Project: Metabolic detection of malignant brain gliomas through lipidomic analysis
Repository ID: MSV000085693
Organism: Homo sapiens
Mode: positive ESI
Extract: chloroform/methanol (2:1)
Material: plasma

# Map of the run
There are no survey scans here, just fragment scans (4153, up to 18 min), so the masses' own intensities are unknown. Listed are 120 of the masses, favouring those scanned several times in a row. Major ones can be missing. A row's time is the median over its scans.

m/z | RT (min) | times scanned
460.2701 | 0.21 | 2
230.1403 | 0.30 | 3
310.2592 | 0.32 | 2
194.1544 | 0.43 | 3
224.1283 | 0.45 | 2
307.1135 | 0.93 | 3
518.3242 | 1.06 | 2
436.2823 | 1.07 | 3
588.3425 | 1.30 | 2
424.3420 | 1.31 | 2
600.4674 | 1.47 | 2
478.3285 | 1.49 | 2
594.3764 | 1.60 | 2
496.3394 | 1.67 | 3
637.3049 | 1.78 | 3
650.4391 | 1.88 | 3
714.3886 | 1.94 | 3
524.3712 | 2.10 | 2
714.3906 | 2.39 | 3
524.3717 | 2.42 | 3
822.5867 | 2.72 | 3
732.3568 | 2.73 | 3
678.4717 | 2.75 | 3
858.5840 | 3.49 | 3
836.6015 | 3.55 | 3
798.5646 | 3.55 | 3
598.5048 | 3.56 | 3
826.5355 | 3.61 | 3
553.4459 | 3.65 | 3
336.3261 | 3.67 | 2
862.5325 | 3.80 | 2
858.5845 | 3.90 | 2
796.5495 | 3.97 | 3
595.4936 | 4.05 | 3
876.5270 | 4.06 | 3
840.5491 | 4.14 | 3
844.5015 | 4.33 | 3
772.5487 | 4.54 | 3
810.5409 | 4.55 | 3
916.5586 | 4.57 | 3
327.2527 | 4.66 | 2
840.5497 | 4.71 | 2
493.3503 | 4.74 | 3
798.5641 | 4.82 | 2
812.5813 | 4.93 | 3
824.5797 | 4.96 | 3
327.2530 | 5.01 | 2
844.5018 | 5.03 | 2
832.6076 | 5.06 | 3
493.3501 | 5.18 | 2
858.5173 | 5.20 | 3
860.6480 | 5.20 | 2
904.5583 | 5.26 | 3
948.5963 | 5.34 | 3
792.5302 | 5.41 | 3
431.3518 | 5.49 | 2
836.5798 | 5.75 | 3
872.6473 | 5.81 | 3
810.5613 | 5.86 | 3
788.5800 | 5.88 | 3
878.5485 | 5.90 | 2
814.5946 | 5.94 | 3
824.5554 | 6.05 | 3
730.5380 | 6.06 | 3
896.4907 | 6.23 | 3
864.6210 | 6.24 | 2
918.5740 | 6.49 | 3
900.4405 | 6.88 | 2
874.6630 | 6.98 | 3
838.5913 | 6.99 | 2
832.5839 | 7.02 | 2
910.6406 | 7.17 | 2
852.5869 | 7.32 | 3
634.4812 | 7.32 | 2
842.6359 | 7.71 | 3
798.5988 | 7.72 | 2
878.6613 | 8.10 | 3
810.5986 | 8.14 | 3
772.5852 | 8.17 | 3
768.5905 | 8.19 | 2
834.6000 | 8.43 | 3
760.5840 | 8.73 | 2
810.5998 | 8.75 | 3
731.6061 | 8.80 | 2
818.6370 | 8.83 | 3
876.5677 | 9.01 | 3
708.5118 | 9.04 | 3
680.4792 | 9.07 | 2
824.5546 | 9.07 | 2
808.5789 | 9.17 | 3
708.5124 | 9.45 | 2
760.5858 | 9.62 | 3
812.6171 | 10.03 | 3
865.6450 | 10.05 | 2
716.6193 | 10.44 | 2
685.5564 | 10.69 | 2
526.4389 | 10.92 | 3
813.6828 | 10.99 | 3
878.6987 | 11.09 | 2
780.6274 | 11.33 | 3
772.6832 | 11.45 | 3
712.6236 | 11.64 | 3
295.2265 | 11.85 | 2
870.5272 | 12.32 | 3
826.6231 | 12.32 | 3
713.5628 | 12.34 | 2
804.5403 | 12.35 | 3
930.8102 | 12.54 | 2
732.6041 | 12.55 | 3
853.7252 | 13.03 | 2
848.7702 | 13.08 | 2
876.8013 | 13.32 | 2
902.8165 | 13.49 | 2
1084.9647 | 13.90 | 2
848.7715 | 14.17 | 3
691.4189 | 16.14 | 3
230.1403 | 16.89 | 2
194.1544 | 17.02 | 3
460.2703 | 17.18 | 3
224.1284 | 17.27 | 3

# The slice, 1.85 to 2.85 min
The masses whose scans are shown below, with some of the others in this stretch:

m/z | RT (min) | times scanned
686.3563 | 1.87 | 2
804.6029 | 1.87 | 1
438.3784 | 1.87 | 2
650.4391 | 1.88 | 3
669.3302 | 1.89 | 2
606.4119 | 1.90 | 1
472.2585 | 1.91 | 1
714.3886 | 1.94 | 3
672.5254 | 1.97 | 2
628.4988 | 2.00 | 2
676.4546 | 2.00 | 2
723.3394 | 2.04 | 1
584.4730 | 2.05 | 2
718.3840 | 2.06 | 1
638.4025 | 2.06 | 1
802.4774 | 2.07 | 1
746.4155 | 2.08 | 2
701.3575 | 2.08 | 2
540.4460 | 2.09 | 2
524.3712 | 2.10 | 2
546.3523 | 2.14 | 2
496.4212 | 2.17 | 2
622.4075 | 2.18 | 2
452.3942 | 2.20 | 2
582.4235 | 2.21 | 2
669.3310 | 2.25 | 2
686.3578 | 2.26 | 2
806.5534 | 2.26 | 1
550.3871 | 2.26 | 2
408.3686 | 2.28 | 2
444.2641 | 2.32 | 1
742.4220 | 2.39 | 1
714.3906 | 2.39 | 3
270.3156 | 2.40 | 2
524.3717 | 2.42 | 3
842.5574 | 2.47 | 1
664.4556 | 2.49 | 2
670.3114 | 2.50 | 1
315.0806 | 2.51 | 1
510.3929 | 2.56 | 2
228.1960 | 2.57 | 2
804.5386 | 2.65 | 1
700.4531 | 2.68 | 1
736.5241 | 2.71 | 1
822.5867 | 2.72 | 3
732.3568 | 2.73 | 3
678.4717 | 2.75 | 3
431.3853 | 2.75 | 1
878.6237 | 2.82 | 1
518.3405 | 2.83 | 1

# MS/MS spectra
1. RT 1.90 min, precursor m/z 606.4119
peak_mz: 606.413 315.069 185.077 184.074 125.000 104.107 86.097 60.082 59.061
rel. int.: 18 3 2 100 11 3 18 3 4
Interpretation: Ion C31H61NO8P+, likely [M+H]+ of C31H60NO8P; structure open. Estimated probability 0.97.

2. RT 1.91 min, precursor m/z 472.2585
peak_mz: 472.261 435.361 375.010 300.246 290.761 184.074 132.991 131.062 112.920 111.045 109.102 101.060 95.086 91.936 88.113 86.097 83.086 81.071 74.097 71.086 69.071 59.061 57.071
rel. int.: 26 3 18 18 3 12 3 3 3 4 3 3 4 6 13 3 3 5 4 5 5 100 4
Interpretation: Low-mass fragments fit 88.113 C5H14N+, 81.071 C6H9+, 59.061 C2H7N2+.

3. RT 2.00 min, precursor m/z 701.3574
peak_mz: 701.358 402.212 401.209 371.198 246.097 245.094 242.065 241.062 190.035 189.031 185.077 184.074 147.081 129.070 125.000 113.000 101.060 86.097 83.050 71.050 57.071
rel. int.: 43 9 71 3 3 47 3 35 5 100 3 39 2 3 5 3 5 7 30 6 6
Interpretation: Low-mass fragments fit 86.097 C5H12N+, 83.050 C5H7O+, 71.050 C4H7O+, 57.071 C4H9+.

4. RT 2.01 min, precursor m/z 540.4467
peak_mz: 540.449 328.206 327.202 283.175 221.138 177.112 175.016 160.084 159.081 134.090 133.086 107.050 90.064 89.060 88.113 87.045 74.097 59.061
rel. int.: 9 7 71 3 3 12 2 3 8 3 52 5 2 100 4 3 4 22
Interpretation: [M+NH4]+ of C28H58O8; a weak lead is CCCCCCCCCCCCCCOCCOCCOCCOCCOCCOCCOCCO or something close to it. Estimated probability 0.59.

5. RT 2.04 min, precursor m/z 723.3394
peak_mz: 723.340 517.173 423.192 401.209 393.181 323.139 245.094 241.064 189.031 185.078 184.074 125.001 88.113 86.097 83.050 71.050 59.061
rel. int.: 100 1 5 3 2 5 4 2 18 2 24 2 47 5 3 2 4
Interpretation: Low-mass fragments fit 88.113 C5H14N+, 86.097 C5H12N+, 83.050 C5H7O+, 59.061 C2H7N2+.

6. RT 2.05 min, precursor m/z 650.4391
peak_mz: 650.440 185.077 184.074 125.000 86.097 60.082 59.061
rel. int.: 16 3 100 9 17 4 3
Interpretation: Likely the lipid PC 25:1;O (C33H65NO9P, [M]+). Estimated probability 0.70.

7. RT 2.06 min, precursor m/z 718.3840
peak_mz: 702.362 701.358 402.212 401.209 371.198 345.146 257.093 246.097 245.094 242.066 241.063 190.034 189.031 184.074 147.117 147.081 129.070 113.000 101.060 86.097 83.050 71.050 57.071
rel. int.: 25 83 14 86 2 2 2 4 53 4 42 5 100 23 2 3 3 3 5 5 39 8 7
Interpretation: Neutral losses: NH3 to 701.358. Tentative composition C35H62NO10P2+. Estimated probability 0.75.

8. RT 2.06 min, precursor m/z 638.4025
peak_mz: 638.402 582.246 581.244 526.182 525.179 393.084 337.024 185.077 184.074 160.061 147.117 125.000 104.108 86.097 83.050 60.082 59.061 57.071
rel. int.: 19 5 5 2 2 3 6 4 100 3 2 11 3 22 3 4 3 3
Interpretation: A weak lead: PC 23:1;O2, C31H60NO10P, [M+H]+. Estimated probability 0.62.

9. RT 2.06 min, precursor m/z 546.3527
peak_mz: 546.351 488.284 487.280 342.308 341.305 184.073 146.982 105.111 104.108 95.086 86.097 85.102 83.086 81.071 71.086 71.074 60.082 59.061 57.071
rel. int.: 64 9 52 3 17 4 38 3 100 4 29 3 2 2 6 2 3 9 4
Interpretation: Lipid LPC 18:0 (C26H54NO7P, [M+Na]+), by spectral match.

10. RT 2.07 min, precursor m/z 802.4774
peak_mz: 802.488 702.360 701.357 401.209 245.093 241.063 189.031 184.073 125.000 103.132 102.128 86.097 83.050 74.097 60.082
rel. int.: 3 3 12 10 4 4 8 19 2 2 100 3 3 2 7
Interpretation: Low-mass fragments fit 102.128 C6H16N+, 60.082 C3H10N+.

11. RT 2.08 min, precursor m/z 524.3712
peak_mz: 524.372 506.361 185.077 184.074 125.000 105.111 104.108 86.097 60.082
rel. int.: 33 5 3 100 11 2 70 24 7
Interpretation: Elutes with scan 9, and the two masses fit one molecule, C26H54NO7P, as [M+Na]+ there and [M+H]+ here. Level 3: LPC 18:0 | C26H54NO7P | [M+H]+.

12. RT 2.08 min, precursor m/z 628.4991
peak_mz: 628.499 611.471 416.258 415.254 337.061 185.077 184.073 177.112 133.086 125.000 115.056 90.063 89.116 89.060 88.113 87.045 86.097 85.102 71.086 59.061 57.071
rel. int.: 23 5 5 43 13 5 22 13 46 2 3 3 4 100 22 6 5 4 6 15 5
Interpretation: Tentative composition C32H70NO10+. Estimated probability 0.64.

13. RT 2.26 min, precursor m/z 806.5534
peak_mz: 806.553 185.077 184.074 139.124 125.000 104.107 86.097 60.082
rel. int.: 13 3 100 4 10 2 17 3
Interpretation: Ion formula C42H81NO11P+; adduct and structure open. Estimated probability 0.96.

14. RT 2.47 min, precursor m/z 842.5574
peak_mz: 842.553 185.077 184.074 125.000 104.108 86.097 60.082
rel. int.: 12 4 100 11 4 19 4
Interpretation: Tentative composition C45H81NO11P+. Estimated probability 0.58.

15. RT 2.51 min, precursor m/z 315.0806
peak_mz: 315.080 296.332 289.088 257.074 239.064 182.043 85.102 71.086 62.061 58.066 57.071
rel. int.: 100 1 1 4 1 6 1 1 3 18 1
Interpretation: [M+Na]+ of C10H16N2O8: EDTA, O=C(O)CN(CCN(CC(=O)O)CC(=O)O)CC(=O)O. Estimated probability 1.00.
Candidates for C10H16N2O8 [M+Na]+, with the chance of each: 100% EDTA, O=C(O)CN(CCN(CC(=O)O)CC(=O)O)CC(=O)O | 0% not listed

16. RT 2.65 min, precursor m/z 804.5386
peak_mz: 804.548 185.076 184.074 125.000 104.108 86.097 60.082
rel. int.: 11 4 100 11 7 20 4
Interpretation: Low-mass fragments fit 104.108 C5H14NO+, 86.097 C5H12N+.

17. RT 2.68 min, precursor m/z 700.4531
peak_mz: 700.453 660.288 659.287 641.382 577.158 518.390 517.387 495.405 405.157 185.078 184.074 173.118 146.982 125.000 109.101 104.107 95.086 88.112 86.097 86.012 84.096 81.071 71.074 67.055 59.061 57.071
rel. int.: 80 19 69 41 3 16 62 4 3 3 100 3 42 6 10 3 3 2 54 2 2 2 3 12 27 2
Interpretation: Ion formula C35H68NNaO9P+; adduct and structure open. Estimated probability 0.98.

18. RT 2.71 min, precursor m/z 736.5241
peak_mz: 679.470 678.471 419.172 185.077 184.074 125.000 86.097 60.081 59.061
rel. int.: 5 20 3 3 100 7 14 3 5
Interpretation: Level 3: PC O-34:6 | C42H74NO7P | [M+H]+.

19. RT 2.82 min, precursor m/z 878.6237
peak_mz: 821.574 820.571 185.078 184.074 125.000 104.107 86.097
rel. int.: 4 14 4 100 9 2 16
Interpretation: Lipid PC 42:6;O (C50H88NO9P, [M+H]+); chains and positions are not fixed. Estimated probability 0.97.

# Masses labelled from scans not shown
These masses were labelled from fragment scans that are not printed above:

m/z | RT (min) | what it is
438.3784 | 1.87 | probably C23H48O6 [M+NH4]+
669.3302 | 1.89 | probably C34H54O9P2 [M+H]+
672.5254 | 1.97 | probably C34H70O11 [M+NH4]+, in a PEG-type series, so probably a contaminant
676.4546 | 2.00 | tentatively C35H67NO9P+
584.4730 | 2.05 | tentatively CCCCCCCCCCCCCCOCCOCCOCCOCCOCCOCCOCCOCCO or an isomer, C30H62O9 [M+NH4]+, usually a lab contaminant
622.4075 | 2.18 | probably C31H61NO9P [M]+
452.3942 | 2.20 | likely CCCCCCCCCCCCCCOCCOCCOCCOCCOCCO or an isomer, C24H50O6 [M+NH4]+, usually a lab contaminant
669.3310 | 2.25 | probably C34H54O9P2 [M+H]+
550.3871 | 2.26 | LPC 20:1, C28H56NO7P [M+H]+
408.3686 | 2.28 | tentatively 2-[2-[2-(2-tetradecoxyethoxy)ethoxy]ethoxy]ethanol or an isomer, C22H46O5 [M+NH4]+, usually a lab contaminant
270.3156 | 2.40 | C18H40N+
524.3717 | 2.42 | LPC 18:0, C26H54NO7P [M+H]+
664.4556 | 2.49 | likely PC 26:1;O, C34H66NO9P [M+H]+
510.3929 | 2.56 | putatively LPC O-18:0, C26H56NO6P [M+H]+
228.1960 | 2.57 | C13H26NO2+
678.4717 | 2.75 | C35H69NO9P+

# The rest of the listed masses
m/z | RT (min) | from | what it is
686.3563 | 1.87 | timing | probably [M+NH4]+ of the molecule that gives 669.3302 (C34H54O9P2)
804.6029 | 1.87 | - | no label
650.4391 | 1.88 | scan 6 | likely PC 25:1;O, C33H65NO9P [M]+
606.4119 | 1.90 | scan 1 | probably C31H60NO8P [M+H]+
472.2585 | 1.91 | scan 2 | no label
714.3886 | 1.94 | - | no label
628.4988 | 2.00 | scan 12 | tentatively C32H70NO10+, in a PEG-type series, so probably a contaminant
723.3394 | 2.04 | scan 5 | no label
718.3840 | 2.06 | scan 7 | tentatively C35H62NO10P2+
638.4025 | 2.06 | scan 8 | tentatively PC 23:1;O2, C31H60NO10P [M+H]+
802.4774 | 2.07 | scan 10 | no label
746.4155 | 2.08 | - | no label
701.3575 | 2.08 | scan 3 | no label
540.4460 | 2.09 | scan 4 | tentatively CCCCCCCCCCCCCCOCCOCCOCCOCCOCCOCCOCCO or an isomer, C28H58O8 [M+NH4]+, usually a lab contaminant
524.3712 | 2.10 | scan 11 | LPC 18:0, C26H54NO7P [M+H]+
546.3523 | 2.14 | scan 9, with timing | probably [M+Na]+ of the molecule that gives 524.3712 (LPC 18:0)
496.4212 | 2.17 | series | probably a PEG-type polymer or detergent, in a series 44.026 Da apart in neutral mass
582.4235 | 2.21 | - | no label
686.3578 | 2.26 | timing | probably [M+NH4]+ of the molecule that gives 669.3310 (C34H54O9P2)
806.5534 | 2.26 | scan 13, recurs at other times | C42H81NO11P+ (perhaps background, or a peak's tail)
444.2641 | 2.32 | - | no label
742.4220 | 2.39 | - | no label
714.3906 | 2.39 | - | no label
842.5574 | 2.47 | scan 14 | tentatively C45H81NO11P+
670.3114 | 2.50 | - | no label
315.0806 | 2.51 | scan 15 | EDTA, C10H16N2O8 [M+Na]+, usually a lab contaminant
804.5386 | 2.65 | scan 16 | no label
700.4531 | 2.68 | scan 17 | C35H68NNaO9P+
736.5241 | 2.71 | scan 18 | PC O-34:6, C42H74NO7P [M+H]+
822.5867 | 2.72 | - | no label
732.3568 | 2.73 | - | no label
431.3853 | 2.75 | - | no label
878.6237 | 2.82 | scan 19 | PC 42:6;O, C50H88NO9P [M+H]+
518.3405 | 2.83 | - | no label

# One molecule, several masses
- At 1.89 min, 2 masses probably come from one molecule, C34H54O9P2: 669.3302 [M+H]+ and 686.3563 [M+NH4]+.
- At 2.10 min, 2 masses probably come from one molecule, LPC 18:0 (C26H54NO7P): 524.3712 [M+H]+ and 546.3523 [M+Na]+.
- At 2.25 min, 2 masses probably come from one molecule, C34H54O9P2: 669.3310 [M+H]+ and 686.3578 [M+NH4]+.